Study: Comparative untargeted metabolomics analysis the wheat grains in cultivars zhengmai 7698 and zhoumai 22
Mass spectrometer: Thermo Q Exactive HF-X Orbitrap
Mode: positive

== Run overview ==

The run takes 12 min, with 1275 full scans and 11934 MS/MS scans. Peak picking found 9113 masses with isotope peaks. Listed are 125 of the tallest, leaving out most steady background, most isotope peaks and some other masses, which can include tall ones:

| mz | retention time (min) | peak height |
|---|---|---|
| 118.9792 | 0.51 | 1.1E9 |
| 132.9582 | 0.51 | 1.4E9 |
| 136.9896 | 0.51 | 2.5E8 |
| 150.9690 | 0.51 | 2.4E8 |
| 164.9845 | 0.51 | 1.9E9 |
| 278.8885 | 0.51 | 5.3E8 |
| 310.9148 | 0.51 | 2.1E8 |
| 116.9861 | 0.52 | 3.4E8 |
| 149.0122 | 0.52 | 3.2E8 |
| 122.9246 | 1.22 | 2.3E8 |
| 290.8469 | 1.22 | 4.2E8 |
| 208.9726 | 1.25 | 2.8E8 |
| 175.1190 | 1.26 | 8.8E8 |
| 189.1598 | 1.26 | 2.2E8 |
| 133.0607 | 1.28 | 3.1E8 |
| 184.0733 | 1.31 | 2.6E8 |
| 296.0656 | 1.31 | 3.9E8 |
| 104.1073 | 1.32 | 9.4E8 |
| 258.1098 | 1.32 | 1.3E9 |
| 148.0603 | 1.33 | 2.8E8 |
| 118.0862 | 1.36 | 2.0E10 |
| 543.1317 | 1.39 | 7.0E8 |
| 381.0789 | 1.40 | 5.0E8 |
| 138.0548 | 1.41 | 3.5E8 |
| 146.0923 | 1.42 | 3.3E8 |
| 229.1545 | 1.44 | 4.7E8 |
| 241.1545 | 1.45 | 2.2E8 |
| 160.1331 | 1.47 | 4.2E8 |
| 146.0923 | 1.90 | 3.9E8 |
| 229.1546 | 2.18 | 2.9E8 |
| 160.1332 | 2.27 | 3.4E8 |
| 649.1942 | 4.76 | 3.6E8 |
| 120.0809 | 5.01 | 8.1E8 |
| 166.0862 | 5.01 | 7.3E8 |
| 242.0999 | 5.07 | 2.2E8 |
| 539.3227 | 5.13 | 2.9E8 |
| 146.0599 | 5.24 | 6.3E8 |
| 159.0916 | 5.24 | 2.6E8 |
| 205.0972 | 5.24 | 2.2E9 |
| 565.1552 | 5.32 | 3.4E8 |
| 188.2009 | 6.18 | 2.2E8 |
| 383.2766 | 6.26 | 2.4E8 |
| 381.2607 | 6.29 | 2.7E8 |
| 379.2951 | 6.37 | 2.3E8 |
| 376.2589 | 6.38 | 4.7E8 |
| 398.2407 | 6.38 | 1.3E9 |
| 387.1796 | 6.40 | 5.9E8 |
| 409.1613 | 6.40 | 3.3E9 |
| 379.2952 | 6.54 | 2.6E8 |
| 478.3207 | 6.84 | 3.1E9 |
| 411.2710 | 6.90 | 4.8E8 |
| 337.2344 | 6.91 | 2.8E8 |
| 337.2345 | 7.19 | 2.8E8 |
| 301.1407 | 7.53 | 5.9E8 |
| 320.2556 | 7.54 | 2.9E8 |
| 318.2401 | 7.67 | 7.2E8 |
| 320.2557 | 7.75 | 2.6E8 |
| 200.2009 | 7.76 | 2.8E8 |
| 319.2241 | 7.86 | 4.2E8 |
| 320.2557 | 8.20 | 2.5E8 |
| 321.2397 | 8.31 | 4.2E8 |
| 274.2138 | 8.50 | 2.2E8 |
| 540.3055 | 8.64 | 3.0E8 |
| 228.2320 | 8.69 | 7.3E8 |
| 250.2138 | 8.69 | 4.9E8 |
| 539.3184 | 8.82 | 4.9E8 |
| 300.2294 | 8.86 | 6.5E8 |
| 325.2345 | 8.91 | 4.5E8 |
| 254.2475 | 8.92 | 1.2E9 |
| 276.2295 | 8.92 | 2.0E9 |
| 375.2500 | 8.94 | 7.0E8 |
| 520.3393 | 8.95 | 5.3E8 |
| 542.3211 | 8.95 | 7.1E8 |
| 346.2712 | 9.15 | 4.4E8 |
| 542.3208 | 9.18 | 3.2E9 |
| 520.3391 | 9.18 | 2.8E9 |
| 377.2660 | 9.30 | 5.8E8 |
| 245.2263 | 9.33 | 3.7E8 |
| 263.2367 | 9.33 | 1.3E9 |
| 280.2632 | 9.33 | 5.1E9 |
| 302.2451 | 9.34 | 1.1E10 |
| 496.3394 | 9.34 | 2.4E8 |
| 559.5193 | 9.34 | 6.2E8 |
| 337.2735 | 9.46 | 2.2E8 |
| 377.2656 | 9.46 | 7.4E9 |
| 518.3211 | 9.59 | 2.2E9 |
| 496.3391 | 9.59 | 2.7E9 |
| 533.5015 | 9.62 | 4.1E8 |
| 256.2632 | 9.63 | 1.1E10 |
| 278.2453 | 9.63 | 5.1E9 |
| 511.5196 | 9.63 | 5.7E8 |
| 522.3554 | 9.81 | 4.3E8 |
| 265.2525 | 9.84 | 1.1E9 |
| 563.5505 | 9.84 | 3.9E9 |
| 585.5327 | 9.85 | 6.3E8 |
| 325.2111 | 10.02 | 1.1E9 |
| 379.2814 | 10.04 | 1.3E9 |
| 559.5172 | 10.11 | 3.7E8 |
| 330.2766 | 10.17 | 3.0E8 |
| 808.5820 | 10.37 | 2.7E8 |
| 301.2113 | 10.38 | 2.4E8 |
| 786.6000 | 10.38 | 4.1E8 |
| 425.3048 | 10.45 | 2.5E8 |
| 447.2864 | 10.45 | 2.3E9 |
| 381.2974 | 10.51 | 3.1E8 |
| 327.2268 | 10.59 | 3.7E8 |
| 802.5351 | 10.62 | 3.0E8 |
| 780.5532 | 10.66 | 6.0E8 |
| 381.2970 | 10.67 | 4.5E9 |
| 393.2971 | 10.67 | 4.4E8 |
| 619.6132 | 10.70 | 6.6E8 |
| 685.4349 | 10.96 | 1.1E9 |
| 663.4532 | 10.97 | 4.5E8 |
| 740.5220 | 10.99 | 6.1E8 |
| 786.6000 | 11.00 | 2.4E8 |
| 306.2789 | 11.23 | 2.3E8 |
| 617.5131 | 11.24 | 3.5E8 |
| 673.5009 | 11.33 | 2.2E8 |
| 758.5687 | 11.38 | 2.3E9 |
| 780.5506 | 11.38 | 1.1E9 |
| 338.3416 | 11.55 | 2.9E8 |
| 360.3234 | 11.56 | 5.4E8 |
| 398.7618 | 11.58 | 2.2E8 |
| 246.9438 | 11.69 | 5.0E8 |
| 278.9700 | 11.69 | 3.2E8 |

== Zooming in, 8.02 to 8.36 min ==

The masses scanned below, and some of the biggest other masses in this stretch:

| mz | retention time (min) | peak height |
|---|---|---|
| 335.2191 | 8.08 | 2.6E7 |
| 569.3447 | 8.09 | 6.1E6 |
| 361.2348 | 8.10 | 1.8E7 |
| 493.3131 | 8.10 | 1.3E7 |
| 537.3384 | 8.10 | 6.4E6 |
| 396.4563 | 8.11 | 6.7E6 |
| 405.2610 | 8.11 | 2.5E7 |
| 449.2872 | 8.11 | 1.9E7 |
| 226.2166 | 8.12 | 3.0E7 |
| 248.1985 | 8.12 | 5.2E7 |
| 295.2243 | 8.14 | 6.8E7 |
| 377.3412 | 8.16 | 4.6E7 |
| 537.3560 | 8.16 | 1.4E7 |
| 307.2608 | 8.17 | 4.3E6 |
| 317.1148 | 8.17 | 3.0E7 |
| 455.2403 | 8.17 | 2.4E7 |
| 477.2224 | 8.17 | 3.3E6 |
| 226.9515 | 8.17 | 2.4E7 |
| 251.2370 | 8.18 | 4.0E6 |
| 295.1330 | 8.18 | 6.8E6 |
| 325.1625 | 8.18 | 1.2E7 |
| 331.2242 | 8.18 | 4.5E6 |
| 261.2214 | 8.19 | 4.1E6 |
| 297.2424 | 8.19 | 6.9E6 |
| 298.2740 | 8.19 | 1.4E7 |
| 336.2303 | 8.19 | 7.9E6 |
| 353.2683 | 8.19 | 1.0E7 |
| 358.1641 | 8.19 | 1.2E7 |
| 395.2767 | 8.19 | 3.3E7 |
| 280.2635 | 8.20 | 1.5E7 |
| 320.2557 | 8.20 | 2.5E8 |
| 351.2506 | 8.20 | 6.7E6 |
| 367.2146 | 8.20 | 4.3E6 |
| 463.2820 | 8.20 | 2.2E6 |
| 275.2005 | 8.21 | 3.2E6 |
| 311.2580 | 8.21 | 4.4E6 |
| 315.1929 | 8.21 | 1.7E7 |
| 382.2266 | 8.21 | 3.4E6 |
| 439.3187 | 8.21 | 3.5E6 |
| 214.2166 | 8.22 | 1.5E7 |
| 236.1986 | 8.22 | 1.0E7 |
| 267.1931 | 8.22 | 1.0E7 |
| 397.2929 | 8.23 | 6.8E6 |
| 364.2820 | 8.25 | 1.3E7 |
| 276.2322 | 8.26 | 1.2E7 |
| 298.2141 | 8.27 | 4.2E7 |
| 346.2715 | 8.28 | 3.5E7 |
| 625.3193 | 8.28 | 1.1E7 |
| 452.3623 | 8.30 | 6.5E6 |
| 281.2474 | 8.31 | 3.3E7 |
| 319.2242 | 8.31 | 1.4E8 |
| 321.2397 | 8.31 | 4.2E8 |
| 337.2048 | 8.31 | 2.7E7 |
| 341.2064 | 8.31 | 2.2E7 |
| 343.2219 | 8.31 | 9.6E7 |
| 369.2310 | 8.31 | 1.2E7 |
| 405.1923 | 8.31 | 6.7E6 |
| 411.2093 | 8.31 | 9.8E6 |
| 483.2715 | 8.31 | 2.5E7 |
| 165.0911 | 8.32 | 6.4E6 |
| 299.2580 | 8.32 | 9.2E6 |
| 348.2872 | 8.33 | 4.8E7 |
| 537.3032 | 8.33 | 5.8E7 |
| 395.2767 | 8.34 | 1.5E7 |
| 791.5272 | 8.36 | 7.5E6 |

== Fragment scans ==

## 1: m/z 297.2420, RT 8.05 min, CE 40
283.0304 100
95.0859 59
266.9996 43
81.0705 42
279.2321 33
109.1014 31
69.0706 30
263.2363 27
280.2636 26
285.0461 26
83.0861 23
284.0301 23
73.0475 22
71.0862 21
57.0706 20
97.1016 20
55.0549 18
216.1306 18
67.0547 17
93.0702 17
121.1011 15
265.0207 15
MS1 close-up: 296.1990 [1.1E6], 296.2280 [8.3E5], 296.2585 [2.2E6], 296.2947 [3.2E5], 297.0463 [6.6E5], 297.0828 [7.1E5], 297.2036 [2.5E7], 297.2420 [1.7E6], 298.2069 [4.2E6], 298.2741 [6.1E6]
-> Ion formula C18H33O3+; adduct and structure open. Estimated probability 1.00. The spectrum may be mixed.
Annotated peaks:
279.2321 C18H31O2+
121.1011 C9H13+
109.1014 C8H13+
97.1016 C7H13+
95.0859 C7H11+
93.0702 C7H9+
83.0861 C6H11+
81.0705 C6H9+
71.0862 C5H11+
69.0706 C5H9+
67.0547 C5H7+
57.0706 C4H9+
55.0549 C4H7+

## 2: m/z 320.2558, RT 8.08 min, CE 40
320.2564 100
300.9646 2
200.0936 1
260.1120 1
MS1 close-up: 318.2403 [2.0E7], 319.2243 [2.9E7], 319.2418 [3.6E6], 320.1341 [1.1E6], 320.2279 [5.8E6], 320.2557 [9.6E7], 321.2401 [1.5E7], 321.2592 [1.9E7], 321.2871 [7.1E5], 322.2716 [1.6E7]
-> Ion formula C18H35NNaO2+; adduct and structure open. Another ion of the same compound would help confirm this.

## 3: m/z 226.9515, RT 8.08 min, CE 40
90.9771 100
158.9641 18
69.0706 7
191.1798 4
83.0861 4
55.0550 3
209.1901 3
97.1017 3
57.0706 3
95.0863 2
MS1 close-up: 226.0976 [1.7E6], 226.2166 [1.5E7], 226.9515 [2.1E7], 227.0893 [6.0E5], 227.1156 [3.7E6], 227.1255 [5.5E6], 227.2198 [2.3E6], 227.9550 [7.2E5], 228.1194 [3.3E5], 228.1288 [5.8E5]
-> Reads as salt cluster ion. Estimated probability 0.97. The spectrum may be mixed.

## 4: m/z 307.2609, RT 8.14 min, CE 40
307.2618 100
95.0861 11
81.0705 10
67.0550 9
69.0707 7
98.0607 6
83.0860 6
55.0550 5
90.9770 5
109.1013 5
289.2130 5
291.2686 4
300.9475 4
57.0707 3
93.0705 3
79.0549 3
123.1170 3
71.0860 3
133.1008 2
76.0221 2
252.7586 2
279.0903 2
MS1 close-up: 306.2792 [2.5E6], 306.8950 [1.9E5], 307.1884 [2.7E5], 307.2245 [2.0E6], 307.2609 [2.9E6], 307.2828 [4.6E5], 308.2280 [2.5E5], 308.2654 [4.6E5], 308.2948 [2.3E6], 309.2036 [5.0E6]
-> Tentative composition C18H36NaO2+. Estimated probability 0.68. The spectrum may be mixed.
Annotated peaks:
307.2618 precursor
123.1170 C9H15+
109.1013 C8H13+
95.0861 C7H11+
93.0705 C7H9+
83.0860 C6H11+
81.0705 C6H9+
79.0549 C6H7+
71.0860 C5H11+
69.0707 C5H9+
67.0550 C5H7+
57.0707 C4H9+
55.0550 C4H7+
Possible structures for C18H36O2 [M+Na]+ (probability):
ethyl hexadecanoate, CCCCCCCCCCCCCCCC(=O)OCC (25%)
other (75%)

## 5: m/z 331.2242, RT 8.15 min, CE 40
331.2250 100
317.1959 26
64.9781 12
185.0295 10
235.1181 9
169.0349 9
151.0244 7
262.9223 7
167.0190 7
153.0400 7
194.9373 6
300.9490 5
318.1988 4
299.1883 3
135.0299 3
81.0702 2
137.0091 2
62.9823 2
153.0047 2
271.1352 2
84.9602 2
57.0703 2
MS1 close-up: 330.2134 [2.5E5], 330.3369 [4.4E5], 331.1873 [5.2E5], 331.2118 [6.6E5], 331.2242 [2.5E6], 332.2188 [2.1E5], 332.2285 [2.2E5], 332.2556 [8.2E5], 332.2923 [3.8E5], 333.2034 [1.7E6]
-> Ion formula C19H32NaO3+; adduct and structure open. Another ion of the same compound would help confirm this.

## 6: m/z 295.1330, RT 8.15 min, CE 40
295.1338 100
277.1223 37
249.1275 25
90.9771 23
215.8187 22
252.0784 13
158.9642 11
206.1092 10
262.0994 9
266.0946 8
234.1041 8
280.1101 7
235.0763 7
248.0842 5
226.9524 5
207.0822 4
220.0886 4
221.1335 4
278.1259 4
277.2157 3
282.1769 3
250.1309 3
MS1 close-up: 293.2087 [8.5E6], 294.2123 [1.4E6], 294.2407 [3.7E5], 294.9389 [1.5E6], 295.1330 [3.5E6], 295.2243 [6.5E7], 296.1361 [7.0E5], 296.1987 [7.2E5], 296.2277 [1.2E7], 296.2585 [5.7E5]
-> [M+H]+ of C19H18O3; a weak lead is Tanshinone Iia, Cc1coc2c1C(=O)C(=O)c1c-2ccc2c1CCCC2(C)C or something close to it. Estimated probability 0.60. The spectrum may be mixed.
Annotated peaks:
295.1338 precursor
280.1101 C18H16O3+•
277.1223 C19H17O2+
266.0946 C17H14O3+•
262.0994 C18H14O2+•
252.0784 C16H12O3+•
249.1275 C18H17O+
248.0842 C17H12O2+•
235.0763 C16H11O2+
234.1041 C17H14O+•
221.1335 C17H17+
220.0886 C16H12O+•
206.1092 C16H14+•
Possible structures for C19H18O3 [M+H]+ (probability):
Tanshinone Iia, Cc1coc2c1C(=O)C(=O)c1c-2ccc2c1CCCC2(C)C (39%)
1,2-Didehydrocryptotanshinone, CC1COC2=C1C(=O)C(=O)c1c2ccc2c1C=CCC2(C)C (15%)
other (46%)

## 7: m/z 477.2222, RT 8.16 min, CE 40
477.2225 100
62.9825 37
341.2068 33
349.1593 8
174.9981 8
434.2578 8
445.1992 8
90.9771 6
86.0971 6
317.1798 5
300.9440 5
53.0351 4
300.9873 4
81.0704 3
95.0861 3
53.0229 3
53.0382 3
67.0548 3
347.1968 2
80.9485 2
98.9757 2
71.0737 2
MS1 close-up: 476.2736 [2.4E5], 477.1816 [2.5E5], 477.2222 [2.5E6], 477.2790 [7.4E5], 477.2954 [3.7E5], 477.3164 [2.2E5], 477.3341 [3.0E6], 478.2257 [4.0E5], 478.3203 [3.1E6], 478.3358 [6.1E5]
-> Small ions: 95.0861 C7H11+, 86.0971 C5H12N+, 81.0704 C6H9+, 67.0548 C5H7+, 53.0382 C4H5+. Often a marker: 86.0971 (leucine or isoleucine immonium); isomers are possible. The spectrum may be mixed.

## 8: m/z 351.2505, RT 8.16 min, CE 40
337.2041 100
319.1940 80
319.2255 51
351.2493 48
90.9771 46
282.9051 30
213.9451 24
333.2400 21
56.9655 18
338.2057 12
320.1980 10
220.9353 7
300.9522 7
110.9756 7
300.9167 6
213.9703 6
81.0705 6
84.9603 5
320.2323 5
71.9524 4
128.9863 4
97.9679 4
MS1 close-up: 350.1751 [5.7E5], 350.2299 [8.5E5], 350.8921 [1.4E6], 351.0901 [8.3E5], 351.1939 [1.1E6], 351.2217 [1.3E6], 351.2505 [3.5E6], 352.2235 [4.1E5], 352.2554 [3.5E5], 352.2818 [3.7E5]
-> Losses from the precursor: CH4O to 319.2255. Small ions: 81.0705 C6H9+. The spectrum may be mixed.

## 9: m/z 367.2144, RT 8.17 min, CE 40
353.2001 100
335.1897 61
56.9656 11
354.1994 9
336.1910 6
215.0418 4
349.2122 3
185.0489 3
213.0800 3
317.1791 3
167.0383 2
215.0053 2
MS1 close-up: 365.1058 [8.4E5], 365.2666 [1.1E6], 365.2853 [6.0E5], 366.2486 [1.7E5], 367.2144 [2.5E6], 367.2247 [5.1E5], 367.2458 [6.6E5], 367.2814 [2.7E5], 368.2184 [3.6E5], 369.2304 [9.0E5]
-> Losses from the precursor: CH4O to 335.1897. Formula candidates: C17H35O6S+ 0.43.

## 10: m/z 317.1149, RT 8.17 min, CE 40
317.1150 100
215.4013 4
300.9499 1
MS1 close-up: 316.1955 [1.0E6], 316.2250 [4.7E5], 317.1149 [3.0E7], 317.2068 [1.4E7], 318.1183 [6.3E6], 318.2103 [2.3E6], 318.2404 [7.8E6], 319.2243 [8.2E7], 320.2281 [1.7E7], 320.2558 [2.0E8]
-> Comes out with scan 6, and together they fit one molecule, C19H18O3, as [M+H]+ there and [M+Na]+ here. The ion is then C19H18NaO3+.

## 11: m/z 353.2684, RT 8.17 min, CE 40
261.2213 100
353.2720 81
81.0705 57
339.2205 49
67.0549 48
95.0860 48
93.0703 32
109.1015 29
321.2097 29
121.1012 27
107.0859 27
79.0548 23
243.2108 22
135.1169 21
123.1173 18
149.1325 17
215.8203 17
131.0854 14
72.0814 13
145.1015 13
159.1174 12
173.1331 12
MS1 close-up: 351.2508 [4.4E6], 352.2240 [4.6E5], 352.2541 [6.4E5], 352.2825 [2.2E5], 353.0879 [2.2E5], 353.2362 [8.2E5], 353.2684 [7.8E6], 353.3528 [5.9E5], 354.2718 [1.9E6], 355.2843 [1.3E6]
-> [M+H]+ of MG 18:3, C21H36O4; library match, given at the level the spectrum supports.
Annotated peaks:
353.2720 precursor
261.2213 C18H29O+
243.2108 C18H27+
173.1331 C13H17+
159.1174 C12H15+
149.1325 C11H17+
145.1015 C11H13+
135.1169 C10H15+
131.0854 C10H11+
123.1173 C9H15+
121.1012 C9H13+
109.1015 C8H13+
107.0859 C8H11+
95.0860 C7H11+
93.0703 C7H9+
81.0705 C6H9+
79.0548 C6H7+
67.0549 C5H7+

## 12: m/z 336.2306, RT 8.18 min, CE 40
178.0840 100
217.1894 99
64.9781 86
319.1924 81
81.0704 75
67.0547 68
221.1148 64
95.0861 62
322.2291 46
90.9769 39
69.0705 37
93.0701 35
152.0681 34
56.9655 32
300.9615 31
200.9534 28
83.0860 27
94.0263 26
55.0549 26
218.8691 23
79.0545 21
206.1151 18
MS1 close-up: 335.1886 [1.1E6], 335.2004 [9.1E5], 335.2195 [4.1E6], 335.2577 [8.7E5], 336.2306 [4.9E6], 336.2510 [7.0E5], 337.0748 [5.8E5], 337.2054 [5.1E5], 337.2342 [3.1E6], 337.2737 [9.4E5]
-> Elutes with scan 2, and the two masses fit one molecule, C18H35NO2, as [M+Na]+ there and [M+K]+ here. Going by this scan only: Small ions: 95.0861 C7H11+, 93.0701 C7H9+, 83.0860 C6H11+, 81.0704 C6H9+, 79.0545 C6H7+, 69.0705 C5H9+, 67.0547 C5H7+, 55.0549 C4H7+.

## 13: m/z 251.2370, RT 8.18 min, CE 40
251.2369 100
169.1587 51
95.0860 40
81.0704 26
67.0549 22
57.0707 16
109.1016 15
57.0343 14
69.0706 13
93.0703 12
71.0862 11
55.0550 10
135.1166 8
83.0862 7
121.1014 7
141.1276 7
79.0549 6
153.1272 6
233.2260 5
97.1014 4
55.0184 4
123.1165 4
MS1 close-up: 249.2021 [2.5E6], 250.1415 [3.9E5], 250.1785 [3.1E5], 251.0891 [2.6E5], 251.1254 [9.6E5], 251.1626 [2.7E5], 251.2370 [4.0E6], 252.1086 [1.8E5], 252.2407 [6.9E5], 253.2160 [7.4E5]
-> C17H31O+; most likely C17H30O as [M+H]+. No structure assigned. Estimated probability 0.85.
Annotated peaks:
251.2369 precursor
233.2260 C17H29+
169.1587 C11H21O+
153.1272 C10H17O+
141.1276 C9H17O+
135.1166 C10H15+
123.1165 C9H15+
121.1014 C9H13+
109.1016 C8H13+
97.1014 C7H13+
95.0860 C7H11+
93.0703 C7H9+
83.0862 C6H11+
81.0704 C6H9+
79.0549 C6H7+
71.0862 C5H11+
69.0706 C5H9+
67.0549 C5H7+
57.0707 C4H9+
57.0343 C3H5O+
55.0550 C4H7+
55.0184 C3H3O+
Possible structures for C17H30O [M+H]+ (probability):
CCCCCCCCC(=O)C=CC1CCCCC1 (in silico) (11%)
other (89%)

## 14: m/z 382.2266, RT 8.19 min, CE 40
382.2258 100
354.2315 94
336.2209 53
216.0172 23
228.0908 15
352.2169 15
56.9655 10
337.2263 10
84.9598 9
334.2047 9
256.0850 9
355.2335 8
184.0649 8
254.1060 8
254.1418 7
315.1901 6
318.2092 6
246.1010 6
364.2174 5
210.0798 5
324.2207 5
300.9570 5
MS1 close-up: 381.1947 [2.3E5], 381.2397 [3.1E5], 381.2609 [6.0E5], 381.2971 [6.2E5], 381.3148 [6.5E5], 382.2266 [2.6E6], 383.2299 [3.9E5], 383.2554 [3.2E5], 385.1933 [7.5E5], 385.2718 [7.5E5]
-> Losses from the precursor: CO to 354.2315, CH2O to 352.2169. Formula candidates: C17H36NO6S+ 0.13.

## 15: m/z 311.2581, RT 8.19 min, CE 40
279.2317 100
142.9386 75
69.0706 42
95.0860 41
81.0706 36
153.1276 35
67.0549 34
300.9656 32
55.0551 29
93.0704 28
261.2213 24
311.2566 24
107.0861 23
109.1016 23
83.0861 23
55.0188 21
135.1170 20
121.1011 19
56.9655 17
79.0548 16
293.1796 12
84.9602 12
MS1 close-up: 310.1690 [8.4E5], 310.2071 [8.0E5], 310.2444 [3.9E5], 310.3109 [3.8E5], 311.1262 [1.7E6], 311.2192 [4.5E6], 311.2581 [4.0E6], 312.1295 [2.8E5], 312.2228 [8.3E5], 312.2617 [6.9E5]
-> Likely the lipid FA 18:2;O methyl ester (C19H34O3, [M+H]+). Estimated probability 0.77. The spectrum may be mixed.
Annotated peaks:
311.2566 precursor
279.2317 C18H31O2+
261.2213 C18H29O+
153.1276 C10H17O+
135.1170 C10H15+
121.1011 C9H13+
109.1016 C8H13+
107.0861 C8H11+
95.0860 C7H11+
93.0704 C7H9+
83.0861 C6H11+
81.0706 C6H9+
79.0548 C6H7+
69.0706 C5H9+
67.0549 C5H7+
55.0551 C4H7+
55.0188 C3H3O+

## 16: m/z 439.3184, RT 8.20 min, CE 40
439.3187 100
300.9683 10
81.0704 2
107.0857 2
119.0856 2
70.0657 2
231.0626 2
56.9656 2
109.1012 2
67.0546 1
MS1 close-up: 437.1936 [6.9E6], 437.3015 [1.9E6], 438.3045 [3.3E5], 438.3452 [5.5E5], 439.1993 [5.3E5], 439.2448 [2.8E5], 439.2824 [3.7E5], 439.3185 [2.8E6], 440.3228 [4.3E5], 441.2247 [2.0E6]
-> Small ions: 119.0856 C9H11+, 109.1012 C8H13+, 107.0857 C8H11+, 81.0704 C6H9+, 70.0657 C4H8N+, 67.0546 C5H7+. Often a marker: 70.0657 (proline immonium); isomers are possible.

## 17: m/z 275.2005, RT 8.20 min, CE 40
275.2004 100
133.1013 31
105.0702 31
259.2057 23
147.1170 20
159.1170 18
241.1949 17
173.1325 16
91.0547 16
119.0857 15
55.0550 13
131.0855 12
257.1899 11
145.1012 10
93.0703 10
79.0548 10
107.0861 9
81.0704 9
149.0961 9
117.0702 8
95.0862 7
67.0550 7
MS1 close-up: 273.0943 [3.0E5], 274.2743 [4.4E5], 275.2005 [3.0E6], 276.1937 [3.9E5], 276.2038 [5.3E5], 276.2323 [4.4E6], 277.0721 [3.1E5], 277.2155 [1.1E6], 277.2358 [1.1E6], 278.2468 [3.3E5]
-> Ion formula C18H27O2+; adduct and structure open. Estimated probability 1.00.
Annotated peaks:
275.2004 precursor
257.1899 C18H25O+
173.1325 C13H17+
159.1170 C12H15+
149.0961 C10H13O+
147.1170 C11H15+
145.1012 C11H13+
133.1013 C10H13+
131.0855 C10H11+
119.0857 C9H11+
117.0702 C9H9+
107.0861 C8H11+
105.0702 C8H9+
95.0862 C7H11+
93.0703 C7H9+
91.0547 C7H7+
81.0704 C6H9+
79.0548 C6H7+
67.0550 C5H7+
55.0550 C4H7+

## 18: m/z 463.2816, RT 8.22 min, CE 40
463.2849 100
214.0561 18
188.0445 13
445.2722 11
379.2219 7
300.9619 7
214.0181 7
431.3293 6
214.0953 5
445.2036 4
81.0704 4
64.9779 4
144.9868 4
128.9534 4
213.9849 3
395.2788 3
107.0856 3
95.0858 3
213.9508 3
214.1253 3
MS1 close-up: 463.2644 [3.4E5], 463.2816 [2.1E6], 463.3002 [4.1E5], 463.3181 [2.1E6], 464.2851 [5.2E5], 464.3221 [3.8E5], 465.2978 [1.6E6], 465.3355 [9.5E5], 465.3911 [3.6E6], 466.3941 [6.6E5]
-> Losses from the precursor: H2O to 445.2722. Small ions: 107.0856 C8H11+, 95.0858 C7H11+, 81.0704 C6H9+. The spectrum may be mixed.

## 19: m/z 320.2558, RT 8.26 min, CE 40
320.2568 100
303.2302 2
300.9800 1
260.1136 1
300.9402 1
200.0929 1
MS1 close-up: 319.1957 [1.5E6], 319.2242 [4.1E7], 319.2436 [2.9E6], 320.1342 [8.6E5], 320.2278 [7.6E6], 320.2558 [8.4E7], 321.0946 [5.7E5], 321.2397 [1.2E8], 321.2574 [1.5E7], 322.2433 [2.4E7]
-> Ion formula C18H35NNaO2+; adduct and structure open. Another ion of the same compound would help confirm this.

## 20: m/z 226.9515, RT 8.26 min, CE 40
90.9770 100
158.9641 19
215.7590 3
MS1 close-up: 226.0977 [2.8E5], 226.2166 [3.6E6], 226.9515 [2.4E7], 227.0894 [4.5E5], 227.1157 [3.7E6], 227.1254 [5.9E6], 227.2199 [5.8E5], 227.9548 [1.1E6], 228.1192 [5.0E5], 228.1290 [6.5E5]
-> Reads as salt cluster ion. Estimated probability 0.65.

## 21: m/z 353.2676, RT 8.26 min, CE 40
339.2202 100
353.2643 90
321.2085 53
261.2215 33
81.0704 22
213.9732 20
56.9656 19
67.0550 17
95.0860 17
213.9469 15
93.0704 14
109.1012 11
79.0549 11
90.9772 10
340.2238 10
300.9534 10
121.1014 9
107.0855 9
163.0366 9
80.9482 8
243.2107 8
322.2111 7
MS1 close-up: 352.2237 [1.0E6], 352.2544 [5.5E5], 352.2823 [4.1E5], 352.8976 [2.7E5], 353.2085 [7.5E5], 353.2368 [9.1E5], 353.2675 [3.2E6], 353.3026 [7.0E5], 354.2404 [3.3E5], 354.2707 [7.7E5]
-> Small ions: 121.1014 C9H13+, 109.1012 C8H13+, 107.0855 C8H11+, 95.0860 C7H11+, 93.0704 C7H9+, 81.0704 C6H9+, 79.0549 C6H7+, 67.0550 C5H7+.

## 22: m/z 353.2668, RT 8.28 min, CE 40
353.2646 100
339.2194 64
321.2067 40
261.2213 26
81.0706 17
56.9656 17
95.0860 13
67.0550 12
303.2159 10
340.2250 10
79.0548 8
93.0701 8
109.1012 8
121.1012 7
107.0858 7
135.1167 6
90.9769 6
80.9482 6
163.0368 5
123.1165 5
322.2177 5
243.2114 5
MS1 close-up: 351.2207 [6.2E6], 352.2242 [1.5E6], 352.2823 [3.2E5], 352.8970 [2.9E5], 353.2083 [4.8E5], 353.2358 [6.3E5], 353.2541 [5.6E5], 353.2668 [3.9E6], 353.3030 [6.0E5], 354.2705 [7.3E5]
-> Small ions: 135.1167 C10H15+, 121.1012 C9H13+, 109.1012 C8H13+, 107.0858 C8H11+, 95.0860 C7H11+, 93.0701 C7H9+, 81.0706 C6H9+, 79.0548 C6H7+, 67.0550 C5H7+.

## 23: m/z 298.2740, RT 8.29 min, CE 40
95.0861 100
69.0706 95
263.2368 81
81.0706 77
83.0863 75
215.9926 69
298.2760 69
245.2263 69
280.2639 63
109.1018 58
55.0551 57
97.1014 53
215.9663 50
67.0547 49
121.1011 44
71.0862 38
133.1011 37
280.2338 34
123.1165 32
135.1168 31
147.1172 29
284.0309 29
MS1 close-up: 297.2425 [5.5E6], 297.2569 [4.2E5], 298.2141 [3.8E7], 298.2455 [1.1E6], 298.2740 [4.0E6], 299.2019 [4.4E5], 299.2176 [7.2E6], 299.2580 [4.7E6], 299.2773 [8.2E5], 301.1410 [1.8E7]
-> This mass peaks at the same time as that of scan 2, and together they fit one molecule, C18H35NO2, as [M+Na]+ there and [M+H]+ here. So this ion is probably C18H36NO2+.
Annotated peaks:
298.2760 precursor
280.2639 C18H34NO+
263.2368 C18H31O+
245.2263 C18H29+
147.1172 C11H15+
135.1168 C10H15+
133.1011 C10H13+
123.1165 C9H15+
121.1011 C9H13+
109.1018 C8H13+
97.1014 C7H13+
95.0861 C7H11+
83.0863 C6H11+
81.0706 C6H9+
71.0862 C5H11+
69.0706 C5H9+
67.0547 C5H7+
55.0551 C4H7+

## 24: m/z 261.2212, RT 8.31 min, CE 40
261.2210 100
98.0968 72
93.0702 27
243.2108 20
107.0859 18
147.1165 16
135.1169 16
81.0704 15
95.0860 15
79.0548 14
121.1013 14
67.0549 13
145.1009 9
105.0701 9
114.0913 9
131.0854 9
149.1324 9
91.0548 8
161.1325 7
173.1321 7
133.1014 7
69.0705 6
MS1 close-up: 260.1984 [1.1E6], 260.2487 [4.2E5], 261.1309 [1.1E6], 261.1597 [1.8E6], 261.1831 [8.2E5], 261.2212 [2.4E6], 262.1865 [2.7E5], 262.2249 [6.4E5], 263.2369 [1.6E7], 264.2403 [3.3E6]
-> Ion formula C18H29O+; adduct and structure open. Estimated probability 1.00. The spectrum may be mixed.
Annotated peaks:
261.2210 precursor
243.2108 C18H27+
173.1321 C13H17+
161.1325 C12H17+
149.1324 C11H17+
147.1165 C11H15+
145.1009 C11H13+
135.1169 C10H15+
133.1014 C10H13+
131.0854 C10H11+
121.1013 C9H13+
107.0859 C8H11+
105.0701 C8H9+
95.0860 C7H11+
93.0702 C7H9+
91.0548 C7H7+
81.0704 C6H9+
79.0548 C6H7+
69.0705 C5H9+
67.0549 C5H7+

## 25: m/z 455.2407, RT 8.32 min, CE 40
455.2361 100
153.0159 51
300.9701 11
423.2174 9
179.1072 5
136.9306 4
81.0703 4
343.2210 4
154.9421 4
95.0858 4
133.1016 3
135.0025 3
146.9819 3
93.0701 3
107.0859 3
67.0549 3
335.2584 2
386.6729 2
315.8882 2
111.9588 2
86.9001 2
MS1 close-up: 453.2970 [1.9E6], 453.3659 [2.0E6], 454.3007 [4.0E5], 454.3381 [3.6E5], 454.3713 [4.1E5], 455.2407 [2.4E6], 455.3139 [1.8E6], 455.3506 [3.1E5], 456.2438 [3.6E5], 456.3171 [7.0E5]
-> Small ions: 133.1016 C10H13+, 107.0859 C8H11+, 95.0858 C7H11+, 93.0701 C7H9+, 81.0703 C6H9+, 67.0549 C5H7+.

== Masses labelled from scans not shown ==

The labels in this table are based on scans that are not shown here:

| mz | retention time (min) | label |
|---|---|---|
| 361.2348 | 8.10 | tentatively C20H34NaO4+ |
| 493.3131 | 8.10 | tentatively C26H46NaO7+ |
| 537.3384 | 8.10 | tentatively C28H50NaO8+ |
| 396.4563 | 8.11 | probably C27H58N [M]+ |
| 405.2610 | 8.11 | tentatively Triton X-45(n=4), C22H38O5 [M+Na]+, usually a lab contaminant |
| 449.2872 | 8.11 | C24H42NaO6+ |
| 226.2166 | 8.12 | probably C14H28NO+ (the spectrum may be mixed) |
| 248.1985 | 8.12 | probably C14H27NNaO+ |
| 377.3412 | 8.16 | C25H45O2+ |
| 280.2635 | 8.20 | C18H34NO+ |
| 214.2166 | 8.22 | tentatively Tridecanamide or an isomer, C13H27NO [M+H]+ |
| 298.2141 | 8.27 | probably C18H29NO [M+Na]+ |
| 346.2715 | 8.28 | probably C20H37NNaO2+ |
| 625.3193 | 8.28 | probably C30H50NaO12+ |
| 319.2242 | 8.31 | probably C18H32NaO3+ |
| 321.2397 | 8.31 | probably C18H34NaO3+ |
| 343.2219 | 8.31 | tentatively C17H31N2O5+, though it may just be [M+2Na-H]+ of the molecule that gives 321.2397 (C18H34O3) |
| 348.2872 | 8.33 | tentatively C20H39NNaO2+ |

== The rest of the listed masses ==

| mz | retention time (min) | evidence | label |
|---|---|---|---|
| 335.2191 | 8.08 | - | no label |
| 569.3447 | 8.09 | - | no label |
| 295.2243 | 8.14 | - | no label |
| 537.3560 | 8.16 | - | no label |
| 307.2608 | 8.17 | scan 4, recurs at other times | tentatively C18H36NaO2+ (the spectrum may be mixed) (perhaps background, or a peak's tail) |
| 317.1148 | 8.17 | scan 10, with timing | probably [M+Na]+ of the molecule that gives 295.1330 (tentatively Tanshinone Iia or an isomer) |
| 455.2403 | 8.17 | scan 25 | no label |
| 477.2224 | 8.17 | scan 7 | no label |
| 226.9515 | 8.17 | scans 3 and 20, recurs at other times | probably a salt cluster ion (perhaps background, or a peak's tail) |
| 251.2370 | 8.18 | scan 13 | probably C17H30O [M+H]+ |
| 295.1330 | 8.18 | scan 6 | tentatively Tanshinone Iia or an isomer, C19H18O3 [M+H]+ (the spectrum may be mixed) |
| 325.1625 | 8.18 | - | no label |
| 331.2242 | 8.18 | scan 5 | probably C19H32NaO3+ |
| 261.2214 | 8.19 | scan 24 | C18H29O+ (the spectrum may be mixed) |
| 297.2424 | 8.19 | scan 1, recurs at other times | C18H33O3+ (the spectrum may be mixed) (perhaps background, or a peak's tail) |
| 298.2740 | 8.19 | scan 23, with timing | probably [M+H]+ of the molecule that gives 320.2557 (C18H35NO2) |
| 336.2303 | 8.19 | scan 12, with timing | probably [M+K]+ of the molecule that gives 320.2557 (C18H35NO2) |
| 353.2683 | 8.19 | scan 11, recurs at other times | putatively MG 18:3, C21H36O4 [M+H]+ (perhaps background, or a peak's tail) |
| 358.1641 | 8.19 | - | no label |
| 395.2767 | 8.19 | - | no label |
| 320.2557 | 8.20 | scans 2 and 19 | probably C18H35NNaO2+, which with 298.2740 and 336.2303 fits [M+Na]+ of C18H35NO2 |
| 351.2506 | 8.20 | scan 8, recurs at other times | no label (perhaps background, or a peak's tail) |
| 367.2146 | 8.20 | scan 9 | no label |
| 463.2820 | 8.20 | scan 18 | no label |
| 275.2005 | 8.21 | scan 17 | C18H27O2+ |
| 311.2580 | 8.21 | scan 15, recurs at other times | likely FA 18:2;O methyl ester, C19H34O3 [M+H]+ (the spectrum may be mixed) (perhaps background, or a peak's tail) |
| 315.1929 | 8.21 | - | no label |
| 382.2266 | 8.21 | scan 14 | no label |
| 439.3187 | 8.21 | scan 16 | no label |
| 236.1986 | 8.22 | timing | probably [M+Na]+ of the molecule that gives 214.2166 (tentatively Tridecanamide or an isomer) |
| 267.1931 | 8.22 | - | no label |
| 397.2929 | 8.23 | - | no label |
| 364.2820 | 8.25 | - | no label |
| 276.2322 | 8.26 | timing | probably [M+H]+ of the molecule that gives 298.2141 (C18H29NO) |
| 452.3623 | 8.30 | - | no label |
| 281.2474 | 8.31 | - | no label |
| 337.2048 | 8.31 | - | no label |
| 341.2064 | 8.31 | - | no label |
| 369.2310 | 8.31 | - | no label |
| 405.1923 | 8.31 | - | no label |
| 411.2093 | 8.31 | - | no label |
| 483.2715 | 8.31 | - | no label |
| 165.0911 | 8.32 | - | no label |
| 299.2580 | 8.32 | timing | probably [M+H]+ of the molecule that gives 321.2397 (C18H34O3) |
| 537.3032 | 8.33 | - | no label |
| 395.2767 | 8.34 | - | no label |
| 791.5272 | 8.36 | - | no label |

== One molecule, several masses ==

- At 8.18 min, 2 masses probably come from one molecule, tentatively Tanshinone Iia or an isomer (C19H18O3): 295.1330 [M+H]+ and 317.1148 [M+Na]+.
- At 8.20 min, 3 masses probably come from one molecule, C18H35NO2: 320.2557 [M+Na]+, 298.2740 [M+H]+ and 336.2303 [M+K]+.
- At 8.22 min, 2 masses probably come from one molecule, tentatively Tridecanamide or an isomer (C13H27NO): 214.2166 [M+H]+ and 236.1986 [M+Na]+.
- At 8.27 min, 2 masses probably come from one molecule, C18H29NO: 298.2141 [M+Na]+ and 276.2322 [M+H]+.
- At 8.31 min, 2 masses probably come from one molecule, C18H34O3: 321.2397 [M+Na]+ and 299.2580 [M+H]+.